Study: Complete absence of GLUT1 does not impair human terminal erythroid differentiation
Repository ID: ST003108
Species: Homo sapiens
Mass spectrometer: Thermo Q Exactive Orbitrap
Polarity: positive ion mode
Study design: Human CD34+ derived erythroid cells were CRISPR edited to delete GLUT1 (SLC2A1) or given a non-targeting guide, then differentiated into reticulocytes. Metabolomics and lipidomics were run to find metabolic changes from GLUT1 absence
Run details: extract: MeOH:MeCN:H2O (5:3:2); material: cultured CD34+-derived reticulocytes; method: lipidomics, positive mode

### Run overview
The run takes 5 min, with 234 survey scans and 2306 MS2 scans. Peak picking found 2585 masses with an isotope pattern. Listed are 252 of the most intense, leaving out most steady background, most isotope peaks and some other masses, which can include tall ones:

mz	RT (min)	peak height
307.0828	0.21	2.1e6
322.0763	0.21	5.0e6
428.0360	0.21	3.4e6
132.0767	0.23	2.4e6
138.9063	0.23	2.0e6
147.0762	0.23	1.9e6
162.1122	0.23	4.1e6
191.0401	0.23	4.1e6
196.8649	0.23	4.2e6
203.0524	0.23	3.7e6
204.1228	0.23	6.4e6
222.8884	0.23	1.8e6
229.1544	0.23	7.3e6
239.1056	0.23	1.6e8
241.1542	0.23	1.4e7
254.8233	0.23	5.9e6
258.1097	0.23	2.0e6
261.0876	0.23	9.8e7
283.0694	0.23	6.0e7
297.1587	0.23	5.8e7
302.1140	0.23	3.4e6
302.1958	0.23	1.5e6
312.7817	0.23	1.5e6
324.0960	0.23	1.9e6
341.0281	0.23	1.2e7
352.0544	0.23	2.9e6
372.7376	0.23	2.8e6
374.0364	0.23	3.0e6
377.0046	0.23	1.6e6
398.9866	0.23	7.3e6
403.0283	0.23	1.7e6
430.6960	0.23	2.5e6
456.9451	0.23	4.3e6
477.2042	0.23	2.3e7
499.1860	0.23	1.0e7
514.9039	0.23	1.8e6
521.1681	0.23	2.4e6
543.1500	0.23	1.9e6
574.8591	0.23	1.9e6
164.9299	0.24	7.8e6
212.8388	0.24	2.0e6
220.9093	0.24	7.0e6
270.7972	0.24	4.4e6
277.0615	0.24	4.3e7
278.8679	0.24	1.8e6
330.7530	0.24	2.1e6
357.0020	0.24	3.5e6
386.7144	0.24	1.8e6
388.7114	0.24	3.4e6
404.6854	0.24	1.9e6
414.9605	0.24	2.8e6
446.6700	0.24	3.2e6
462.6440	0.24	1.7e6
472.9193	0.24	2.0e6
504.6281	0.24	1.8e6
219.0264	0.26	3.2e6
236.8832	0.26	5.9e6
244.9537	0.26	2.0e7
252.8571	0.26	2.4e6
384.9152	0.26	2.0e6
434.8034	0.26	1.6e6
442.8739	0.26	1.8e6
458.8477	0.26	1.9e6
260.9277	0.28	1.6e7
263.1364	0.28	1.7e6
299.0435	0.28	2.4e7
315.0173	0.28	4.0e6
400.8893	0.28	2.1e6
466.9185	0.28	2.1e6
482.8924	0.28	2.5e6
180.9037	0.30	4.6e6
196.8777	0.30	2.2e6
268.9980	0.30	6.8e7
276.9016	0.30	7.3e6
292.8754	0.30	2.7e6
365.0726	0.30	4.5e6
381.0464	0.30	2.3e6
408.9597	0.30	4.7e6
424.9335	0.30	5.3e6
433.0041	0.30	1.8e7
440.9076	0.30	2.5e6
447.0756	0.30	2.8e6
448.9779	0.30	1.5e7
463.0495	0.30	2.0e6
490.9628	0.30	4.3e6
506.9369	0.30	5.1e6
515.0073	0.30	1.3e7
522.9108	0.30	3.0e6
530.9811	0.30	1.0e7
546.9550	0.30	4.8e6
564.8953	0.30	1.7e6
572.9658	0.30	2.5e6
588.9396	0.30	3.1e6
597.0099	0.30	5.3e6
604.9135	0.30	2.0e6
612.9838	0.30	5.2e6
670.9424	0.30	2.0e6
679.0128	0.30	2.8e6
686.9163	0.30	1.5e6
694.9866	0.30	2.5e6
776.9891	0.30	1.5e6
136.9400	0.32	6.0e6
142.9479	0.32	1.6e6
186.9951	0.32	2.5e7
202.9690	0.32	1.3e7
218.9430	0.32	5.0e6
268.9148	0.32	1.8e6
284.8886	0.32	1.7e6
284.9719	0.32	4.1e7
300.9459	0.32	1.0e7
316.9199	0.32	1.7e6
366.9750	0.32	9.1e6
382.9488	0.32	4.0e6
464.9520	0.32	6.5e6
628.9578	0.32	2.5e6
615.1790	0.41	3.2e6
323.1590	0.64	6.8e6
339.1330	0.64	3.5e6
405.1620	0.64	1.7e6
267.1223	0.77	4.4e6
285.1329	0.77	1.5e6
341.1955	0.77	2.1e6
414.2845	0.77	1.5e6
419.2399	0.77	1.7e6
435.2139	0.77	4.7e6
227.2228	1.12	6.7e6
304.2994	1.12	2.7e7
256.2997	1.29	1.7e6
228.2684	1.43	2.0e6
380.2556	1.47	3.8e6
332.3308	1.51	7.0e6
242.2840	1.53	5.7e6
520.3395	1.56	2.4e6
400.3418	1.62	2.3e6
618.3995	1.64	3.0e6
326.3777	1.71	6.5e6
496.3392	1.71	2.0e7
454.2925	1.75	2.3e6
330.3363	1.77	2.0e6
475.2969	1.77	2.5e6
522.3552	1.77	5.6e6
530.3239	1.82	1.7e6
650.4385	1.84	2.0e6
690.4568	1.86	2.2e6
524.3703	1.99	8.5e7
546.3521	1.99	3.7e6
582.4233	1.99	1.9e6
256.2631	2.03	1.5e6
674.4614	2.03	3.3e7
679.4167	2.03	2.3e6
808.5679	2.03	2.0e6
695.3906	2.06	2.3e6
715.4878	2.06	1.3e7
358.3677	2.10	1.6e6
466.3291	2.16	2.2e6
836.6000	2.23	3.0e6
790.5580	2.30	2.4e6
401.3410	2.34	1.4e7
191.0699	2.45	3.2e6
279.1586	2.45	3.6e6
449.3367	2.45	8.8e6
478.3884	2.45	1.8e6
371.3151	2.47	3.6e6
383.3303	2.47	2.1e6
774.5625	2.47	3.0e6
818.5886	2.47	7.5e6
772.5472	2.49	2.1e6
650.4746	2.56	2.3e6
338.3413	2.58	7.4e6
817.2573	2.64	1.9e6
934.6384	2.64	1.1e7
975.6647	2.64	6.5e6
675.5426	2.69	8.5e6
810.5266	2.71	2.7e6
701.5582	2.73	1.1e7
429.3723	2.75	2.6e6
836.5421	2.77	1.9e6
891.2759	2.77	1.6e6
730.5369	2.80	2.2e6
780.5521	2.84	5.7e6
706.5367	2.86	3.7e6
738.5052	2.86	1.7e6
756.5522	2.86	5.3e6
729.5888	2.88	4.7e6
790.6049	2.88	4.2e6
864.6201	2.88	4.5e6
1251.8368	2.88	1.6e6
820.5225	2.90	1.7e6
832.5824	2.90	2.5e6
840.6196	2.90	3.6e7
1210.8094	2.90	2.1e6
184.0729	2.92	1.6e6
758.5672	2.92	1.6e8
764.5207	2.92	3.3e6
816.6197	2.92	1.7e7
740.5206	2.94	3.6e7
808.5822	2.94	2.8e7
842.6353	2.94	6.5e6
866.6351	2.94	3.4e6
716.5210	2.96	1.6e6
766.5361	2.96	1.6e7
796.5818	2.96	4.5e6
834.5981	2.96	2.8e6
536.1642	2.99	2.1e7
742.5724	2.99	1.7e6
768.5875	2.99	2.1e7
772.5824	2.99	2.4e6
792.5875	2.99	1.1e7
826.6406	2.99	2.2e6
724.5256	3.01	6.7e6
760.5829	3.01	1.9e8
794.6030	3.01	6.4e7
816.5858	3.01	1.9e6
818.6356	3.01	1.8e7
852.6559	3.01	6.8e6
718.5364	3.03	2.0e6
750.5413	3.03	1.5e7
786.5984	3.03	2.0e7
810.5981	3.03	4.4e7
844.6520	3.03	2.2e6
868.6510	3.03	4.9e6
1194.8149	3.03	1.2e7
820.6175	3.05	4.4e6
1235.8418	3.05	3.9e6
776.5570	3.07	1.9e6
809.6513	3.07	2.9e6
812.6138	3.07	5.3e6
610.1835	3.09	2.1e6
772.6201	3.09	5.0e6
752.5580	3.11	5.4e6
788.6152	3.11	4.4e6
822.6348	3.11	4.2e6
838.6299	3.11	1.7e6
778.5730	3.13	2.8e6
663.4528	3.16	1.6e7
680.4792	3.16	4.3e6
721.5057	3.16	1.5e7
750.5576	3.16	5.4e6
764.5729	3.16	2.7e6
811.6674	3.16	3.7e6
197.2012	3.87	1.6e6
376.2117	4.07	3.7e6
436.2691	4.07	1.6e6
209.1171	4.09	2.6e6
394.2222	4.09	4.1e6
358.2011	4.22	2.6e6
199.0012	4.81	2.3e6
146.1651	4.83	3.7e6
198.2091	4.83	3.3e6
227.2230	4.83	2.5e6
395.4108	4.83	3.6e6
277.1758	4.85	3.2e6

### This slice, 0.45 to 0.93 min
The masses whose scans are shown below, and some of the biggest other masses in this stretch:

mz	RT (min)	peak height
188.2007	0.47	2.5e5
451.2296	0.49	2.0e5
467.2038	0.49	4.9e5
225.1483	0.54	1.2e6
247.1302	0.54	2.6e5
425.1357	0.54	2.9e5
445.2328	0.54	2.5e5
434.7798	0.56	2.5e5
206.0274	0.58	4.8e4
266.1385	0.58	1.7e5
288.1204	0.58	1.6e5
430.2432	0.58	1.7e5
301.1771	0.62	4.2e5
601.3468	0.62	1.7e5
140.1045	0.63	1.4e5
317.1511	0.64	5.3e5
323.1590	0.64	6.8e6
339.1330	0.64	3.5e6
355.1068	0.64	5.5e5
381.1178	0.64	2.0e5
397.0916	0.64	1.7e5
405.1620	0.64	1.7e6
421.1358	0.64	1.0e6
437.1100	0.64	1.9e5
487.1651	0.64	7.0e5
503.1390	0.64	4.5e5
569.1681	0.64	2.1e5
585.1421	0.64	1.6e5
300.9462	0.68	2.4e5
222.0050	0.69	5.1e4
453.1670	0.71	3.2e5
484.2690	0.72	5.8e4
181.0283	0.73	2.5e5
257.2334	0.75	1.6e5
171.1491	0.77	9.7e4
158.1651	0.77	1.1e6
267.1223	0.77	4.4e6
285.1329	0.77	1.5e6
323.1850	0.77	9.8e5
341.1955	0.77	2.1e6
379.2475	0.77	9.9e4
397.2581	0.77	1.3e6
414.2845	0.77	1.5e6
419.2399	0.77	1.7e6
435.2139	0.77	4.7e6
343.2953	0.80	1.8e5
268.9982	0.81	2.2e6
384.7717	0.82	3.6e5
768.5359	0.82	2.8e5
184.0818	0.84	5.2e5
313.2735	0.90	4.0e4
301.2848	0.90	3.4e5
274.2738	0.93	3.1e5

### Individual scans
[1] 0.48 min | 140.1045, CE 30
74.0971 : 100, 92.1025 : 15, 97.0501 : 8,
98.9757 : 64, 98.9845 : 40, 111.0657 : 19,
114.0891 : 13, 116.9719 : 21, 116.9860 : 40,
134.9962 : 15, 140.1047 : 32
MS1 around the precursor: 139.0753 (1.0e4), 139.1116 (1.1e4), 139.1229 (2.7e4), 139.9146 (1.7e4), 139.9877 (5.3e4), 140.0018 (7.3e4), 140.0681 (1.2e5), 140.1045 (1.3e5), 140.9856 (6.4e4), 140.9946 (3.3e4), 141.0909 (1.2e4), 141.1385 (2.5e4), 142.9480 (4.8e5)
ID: No confident formula. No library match. The spectrum may be mixed.

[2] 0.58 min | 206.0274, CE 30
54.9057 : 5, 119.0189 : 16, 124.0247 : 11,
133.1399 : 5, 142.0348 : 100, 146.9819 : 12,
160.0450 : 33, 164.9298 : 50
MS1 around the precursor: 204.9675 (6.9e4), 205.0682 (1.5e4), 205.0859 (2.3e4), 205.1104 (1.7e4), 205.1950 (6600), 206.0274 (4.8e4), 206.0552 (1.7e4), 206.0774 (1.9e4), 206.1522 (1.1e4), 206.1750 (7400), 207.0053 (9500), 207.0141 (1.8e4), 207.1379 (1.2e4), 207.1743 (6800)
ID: Likely magnesium adduct ion: MgC5H10O7+. Estimated probability 0.63. The spectrum may be mixed.

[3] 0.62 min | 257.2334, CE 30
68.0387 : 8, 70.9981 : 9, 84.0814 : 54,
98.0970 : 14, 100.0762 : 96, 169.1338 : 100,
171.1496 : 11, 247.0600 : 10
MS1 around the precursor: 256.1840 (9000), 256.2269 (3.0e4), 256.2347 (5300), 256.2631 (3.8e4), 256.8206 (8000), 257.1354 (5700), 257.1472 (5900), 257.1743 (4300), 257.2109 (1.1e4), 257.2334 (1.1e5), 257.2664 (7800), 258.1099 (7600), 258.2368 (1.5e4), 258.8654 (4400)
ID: Fragments: 169.1338 C9H17N2O+, 100.0762 C5H10NO+, 84.0814 C5H10N+. Ion C13H29N4O+, likely [M+H]+ of C13H28N4O; structure open. Estimated probability 0.74.

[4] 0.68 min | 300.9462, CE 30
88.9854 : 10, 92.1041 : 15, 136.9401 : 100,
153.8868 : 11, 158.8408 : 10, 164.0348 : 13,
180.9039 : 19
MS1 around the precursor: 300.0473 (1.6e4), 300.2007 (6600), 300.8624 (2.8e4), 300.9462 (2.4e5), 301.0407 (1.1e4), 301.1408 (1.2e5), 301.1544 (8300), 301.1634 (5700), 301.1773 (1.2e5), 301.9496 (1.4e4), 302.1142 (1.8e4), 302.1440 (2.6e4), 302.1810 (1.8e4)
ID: Likely salt cluster ion: C6H9O6Na2K2+. This scan alone may not settle the call. Estimated probability 0.95. The spectrum may be mixed.

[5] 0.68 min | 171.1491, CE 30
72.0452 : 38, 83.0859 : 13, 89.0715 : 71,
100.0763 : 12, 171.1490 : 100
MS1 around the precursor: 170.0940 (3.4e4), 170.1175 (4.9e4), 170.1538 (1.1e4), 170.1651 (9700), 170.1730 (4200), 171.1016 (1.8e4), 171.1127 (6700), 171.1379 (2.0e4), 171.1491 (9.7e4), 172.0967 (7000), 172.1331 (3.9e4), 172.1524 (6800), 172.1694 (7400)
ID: Fragments: 89.0715 C3H9N2O+, 72.0452 C3H6NO+. [M+H]+ of C9H18N2O; best candidate, uncertain: 3-Cyclohexyl-1,1-dimethylurea, CN(C)C(=O)NC1CCCCC1. Estimated probability 0.54.
Candidates for C9H18N2O [M+H]+, with the chance of each:
- 3-Cyclohexyl-1,1-dimethylurea, CN(C)C(=O)NC1CCCCC1 (54%)
- none of these (46%)

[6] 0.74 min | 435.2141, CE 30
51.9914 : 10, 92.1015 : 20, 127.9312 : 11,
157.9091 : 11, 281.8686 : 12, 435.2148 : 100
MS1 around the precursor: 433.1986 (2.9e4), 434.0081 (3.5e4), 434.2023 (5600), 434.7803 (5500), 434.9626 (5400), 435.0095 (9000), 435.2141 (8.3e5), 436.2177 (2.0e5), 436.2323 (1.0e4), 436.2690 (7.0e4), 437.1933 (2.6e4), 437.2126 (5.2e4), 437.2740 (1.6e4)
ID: Composition C22H36KO6+; not identified further. This ion alone may not settle the call.

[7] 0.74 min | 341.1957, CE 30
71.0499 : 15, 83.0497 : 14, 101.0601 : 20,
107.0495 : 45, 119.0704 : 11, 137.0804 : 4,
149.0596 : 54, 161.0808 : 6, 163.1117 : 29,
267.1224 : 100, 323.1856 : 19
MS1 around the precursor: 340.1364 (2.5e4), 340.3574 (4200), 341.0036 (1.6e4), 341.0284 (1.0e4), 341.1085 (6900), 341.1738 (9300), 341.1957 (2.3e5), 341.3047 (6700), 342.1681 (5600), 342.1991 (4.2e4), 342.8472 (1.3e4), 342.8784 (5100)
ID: Fragment formulas: 323.1856 C18H27O5+, 267.1224 C14H19O5+, 163.1117 C11H15O+, 149.0596 C9H9O2+, 107.0495 C7H7O+, 101.0601 C5H9O2+. Composition C18H29O6+; not identified further. Estimated probability 1.00. Likely class: Benzene and substituted derivatives.

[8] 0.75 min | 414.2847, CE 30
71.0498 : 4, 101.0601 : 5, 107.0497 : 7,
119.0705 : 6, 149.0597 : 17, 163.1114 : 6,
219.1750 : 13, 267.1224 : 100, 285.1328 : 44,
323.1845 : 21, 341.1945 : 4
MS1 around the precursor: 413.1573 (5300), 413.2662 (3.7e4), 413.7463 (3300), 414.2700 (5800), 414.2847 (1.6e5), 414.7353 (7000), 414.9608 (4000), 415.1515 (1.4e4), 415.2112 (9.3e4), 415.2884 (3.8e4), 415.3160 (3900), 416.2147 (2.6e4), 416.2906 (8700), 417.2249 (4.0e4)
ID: Comes out with scan 6, and together they fit one molecule, C22H36O6, as [M+K]+ there and [M+NH4]+ here. The ion is then C22H40NO6+.

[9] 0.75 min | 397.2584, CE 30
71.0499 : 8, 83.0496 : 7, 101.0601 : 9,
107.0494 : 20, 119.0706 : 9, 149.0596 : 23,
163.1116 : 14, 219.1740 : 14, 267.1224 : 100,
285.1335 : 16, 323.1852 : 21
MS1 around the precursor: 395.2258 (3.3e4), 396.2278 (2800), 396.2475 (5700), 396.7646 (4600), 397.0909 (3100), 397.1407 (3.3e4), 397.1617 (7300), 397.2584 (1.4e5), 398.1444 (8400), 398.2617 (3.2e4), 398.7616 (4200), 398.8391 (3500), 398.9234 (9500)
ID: Comes out with scan 6, and the two masses fit one molecule, C22H36O6, as [M+K]+ there and [M+H]+ here. Peaks explained: 323.1852 C18H27O5+, 267.1224 C14H19O5+, 149.0596 C9H9O2+, 107.0494 C7H7O+. [M+H]+ of C22H36O6, probably CC(C)(C)c1cc(CCC(=O)OCC(CO)(CO)CO)cc(C(C)(C)C)c1O. Estimated probability 0.71. Likely class: Fatty Acyls.
Candidates for C22H36O6 [M+H]+, with the chance of each:
- CC(C)(C)c1cc(CCC(=O)OCC(CO)(CO)CO)cc(C(C)(C)C)c1O (71%)
- CC(C)(C)c1cc(CCC(=O)C(O)C(CO)(CO)CO)cc(C(C)(C)C)c1O (3%)
- none of these (26%)

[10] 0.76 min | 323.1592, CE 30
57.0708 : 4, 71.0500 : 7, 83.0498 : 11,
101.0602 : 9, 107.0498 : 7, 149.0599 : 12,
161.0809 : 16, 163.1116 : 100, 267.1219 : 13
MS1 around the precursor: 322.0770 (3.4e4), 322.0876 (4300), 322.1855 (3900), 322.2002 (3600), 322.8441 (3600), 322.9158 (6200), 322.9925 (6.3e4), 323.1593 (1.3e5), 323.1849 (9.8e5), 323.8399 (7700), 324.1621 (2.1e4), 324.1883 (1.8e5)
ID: No confident formula. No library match. The spectrum may be mixed.

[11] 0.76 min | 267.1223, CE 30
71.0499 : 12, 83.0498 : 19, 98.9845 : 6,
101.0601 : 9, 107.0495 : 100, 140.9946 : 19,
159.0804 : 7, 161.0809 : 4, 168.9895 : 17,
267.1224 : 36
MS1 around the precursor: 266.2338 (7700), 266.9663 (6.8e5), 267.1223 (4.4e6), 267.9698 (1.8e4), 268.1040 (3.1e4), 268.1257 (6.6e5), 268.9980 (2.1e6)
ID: Fragment formulas: 107.0495 C7H7O+, 83.0498 C5H7O+. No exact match. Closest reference: Phomopsolid B, CC=C(C)C(=O)OC1C=CC(=O)OC1C=CC(O)C(C)O ([M+H-H2O]+ 279.1227), shifted by -12.0000 (-C). Ion formula C14H19O5+. The link is tentative.

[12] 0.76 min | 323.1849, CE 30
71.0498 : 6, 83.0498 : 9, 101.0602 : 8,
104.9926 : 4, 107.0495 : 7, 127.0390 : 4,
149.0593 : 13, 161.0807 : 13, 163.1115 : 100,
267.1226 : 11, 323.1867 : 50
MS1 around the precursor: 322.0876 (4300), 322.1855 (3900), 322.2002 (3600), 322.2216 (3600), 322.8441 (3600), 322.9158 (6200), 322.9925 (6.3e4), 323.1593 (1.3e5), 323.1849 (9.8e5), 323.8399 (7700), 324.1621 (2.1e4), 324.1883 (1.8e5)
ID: Comes out with scan 9, whose fragments include this mass, so it may be a piece broken off in the ion source. From this scan alone: Precursor loses C4H8 to 267.1226. Fragments: 267.1226 C14H19O5+, 163.1115 C11H15O+, 161.0807 C7H13O4+, 149.0593 C9H9O2+, 101.0602 C5H9O2+, 83.0498 C5H7O+. Ion formula probably C18H27O5+. Estimated probability 0.60.
Candidates for C18H26O5 [M+H]+, with the chance of each:
- CC(C)(C)c1cc(CCC(=O)OCC2(CO)COC2)ccc1O (in silico) (14%)
- none of these (86%)

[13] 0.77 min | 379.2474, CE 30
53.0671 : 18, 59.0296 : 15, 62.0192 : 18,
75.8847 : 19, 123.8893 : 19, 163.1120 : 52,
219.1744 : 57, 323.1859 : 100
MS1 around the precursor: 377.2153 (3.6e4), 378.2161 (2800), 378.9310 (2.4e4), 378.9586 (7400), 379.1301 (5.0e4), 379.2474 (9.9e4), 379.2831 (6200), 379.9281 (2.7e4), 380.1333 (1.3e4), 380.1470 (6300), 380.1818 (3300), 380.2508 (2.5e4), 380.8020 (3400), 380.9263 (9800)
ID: Precursor loses C4H8 to 323.1859. Assigned product ions: 323.1859 C18H27O5+, 219.1744 C15H23O+, 163.1120 C11H15O+. Ion formula probably C22H35O5+. Estimated probability 0.53.
Candidates, with the chance of each:
- CC(C)(C)c1cc(CCC(=O)OCC(CO)(CO)CO)cc(C(C)(C)C)c1O as [M+H-H2O]+ (8%)
- CCCCC(Cc1cc(C(C)(C)C)c(O)c(C(C)(C)C)c1)(C(=O)O)C(=O)O as [M+H]+ (6%)
- CCOC(=O)C(Cc1cc(C(C)(C)C)c(O)c(C(C)(C)C)c1)C(=O)OCC as [M+H]+ (4%)
- none of these (82%)

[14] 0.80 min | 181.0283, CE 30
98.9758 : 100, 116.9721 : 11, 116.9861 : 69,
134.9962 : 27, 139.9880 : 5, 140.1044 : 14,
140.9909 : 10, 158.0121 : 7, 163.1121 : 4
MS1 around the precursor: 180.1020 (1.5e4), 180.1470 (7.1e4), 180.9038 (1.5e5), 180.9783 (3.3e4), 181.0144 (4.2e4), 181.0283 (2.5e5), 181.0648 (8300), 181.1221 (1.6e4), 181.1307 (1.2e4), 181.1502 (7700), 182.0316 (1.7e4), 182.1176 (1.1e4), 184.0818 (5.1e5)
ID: Likely inorganic or metal-containing ion. Estimated probability 0.80. The spectrum may be mixed.

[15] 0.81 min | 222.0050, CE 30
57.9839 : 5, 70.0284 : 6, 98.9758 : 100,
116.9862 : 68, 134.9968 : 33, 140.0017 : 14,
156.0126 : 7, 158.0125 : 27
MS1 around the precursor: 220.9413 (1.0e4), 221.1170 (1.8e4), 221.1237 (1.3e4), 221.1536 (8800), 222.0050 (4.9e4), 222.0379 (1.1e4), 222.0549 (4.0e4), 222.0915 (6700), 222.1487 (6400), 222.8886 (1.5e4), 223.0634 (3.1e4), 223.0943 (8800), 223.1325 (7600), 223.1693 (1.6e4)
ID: Likely calcium adduct ion: CaC5H10O7+. Estimated probability 0.91. The spectrum may be mixed.

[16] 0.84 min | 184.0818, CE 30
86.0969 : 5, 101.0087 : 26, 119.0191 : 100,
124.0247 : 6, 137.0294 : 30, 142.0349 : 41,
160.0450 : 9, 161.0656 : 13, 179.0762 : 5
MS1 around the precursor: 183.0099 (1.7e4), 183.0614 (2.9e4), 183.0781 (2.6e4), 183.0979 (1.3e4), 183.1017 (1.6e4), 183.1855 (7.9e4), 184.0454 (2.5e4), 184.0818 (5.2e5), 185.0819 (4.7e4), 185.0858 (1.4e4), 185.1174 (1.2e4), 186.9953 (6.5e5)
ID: Likely magnesium adduct ion: MgC7H14NO3+. Estimated probability 0.67.

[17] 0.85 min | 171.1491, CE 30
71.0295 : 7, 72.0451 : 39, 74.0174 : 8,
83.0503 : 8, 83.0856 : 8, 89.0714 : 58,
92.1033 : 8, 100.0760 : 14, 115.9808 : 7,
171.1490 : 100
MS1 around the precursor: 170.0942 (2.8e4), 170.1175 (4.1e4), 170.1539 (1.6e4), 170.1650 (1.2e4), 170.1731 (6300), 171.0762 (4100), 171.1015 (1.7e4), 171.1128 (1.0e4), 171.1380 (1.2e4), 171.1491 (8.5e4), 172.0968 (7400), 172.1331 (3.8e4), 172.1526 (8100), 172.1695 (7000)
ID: Assigned product ions: 100.0760 C5H10NO+, 89.0714 C3H9N2O+, 83.0856 C6H11+, 72.0451 C3H6NO+. [M+H]+ of C9H18N2O; best candidate, uncertain: 3-Cyclohexyl-1,1-dimethylurea, CN(C)C(=O)NC1CCCCC1. Estimated probability 0.52.
Candidates for C9H18N2O [M+H]+, with the chance of each:
- 3-Cyclohexyl-1,1-dimethylurea, CN(C)C(=O)NC1CCCCC1 (52%)
- none of these (48%)

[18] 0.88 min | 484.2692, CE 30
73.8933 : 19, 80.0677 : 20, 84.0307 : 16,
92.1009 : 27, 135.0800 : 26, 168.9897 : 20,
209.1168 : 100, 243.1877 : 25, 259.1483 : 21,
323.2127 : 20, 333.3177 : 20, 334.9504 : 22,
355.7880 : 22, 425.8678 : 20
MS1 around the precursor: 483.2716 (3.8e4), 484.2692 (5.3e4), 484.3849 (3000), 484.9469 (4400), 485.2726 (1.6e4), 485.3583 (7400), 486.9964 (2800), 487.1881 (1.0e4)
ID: Composition C28H38NO6+; not identified further. This scan alone may not settle the call. Some main peaks are unassigned, so the spectrum may be mixed.

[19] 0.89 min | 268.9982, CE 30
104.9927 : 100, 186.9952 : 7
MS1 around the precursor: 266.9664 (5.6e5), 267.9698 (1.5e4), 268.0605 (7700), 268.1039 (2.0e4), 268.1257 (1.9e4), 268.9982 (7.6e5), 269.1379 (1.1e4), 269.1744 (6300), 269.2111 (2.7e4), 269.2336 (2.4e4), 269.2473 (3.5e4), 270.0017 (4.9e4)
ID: Likely salt cluster ion: C6H9O6Na4+. This scan alone may not settle the call. Estimated probability 0.95.

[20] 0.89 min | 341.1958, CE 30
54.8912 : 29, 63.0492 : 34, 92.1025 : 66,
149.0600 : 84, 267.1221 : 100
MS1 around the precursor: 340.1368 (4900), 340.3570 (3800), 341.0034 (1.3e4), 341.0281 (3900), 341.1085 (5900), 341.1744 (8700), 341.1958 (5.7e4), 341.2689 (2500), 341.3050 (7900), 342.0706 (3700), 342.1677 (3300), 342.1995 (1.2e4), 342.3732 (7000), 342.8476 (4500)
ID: Composition C18H29O6+; not identified further. This scan alone may not settle the call.

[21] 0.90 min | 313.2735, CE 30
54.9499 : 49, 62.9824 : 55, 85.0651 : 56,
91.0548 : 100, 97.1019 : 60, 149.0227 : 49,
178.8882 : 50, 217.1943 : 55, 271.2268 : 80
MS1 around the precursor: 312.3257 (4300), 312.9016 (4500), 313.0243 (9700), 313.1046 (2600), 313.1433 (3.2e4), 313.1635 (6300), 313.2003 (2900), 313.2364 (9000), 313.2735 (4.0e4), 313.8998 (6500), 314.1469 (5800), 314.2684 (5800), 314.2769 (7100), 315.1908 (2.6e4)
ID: Precursor loses C3H6 to 271.2268. Assigned ions: 271.2268 C16H31O3+, 97.1019 C7H13+, 91.0548 C7H7+, 85.0651 C5H9O+. A weak lead: FA 18:1;O methyl ester, C19H36O3, [M+H]+. Estimated probability 0.53. The spectrum may be mixed.

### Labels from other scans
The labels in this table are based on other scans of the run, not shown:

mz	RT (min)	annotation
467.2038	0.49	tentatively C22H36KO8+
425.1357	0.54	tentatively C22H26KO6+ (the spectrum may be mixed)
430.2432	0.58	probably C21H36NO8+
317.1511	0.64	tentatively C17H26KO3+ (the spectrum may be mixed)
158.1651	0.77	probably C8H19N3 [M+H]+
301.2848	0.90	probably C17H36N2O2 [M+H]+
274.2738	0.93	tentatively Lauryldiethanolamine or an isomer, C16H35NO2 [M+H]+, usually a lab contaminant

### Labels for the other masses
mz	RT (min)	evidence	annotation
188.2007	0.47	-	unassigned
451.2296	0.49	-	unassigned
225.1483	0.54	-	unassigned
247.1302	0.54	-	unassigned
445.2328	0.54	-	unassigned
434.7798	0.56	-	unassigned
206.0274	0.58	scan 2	probably a magnesium adduct ion
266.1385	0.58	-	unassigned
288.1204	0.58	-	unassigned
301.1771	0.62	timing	probably [M+Na]+ of the molecule that gives 317.1511 (tentatively C17H26O3)
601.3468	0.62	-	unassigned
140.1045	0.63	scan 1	unassigned
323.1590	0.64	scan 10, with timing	probably [M+2Na-H]+ of the molecule that gives 317.1511 (tentatively C17H26O3)
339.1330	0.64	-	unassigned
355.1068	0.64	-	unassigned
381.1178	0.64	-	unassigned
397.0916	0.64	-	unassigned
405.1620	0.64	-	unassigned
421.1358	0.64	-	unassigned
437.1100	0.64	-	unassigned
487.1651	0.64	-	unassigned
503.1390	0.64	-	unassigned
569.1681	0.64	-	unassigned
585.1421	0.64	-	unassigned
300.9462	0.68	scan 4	probably a salt cluster ion
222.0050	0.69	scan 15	probably a calcium adduct ion
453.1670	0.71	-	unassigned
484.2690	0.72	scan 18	probably C28H38NO6+ (the spectrum may be mixed)
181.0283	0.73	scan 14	probably an inorganic or metal-containing ion
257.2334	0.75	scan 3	probably C13H28N4O [M+H]+
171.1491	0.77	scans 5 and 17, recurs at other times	tentatively 3-Cyclohexyl-1,1-dimethylurea, C9H18N2O [M+H]+ (perhaps background, or a peak's tail)
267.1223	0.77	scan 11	C14H19O5+
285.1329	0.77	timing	probably an in-source fragment of the molecule that gives 397.2581 (C22H36O6), usually a lab contaminant
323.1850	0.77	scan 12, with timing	C18H27O5+, probably an in-source fragment of the molecule that gives 397.2581 (C22H36O6), usually a lab contaminant
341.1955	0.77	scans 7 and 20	C18H29O6+
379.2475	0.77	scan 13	tentatively C22H35O5+
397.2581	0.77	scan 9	likely CC(C)(C)c1cc(CCC(=O)OCC(CO)(CO)CO)cc(C(C)(C)C)c1O, C22H36O6 [M+H]+, usually a lab contaminant
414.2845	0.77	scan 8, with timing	probably [M+NH4]+ of the molecule that gives 397.2581 (C22H36O6), usually a lab contaminant
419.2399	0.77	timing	probably [M+Na]+ of the molecule that gives 397.2581 (C22H36O6), usually a lab contaminant
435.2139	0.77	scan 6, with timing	probably [M+K]+ of the molecule that gives 397.2581 (C22H36O6), usually a lab contaminant
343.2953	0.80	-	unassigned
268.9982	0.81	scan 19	probably a salt cluster ion
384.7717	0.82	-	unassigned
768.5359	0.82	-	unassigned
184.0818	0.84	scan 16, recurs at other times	probably a magnesium adduct ion (perhaps background, or a peak's tail)
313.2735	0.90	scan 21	tentatively FA 18:1;O methyl ester, C19H36O3 [M+H]+ (the spectrum may be mixed)

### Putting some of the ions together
- At 0.64 min, 3 masses probably come from one molecule, C17H26O3: 317.1511 [M+K]+, 301.1771 [M+Na]+ and 323.1590 [M+2Na-H]+.
- At 0.77 min, 6 masses probably come from one molecule, likely CC(C)(C)c1cc(CCC(=O)OCC(CO)(CO)CO)cc(C(C)(C)C)c1O (C22H36O6), usually a lab contaminant: 397.2581 [M+H]+, 419.2399 [M+Na]+, 414.2845 [M+NH4]+, 435.2139 [M+K]+, 285.1329 fragment and 323.1850 fragment.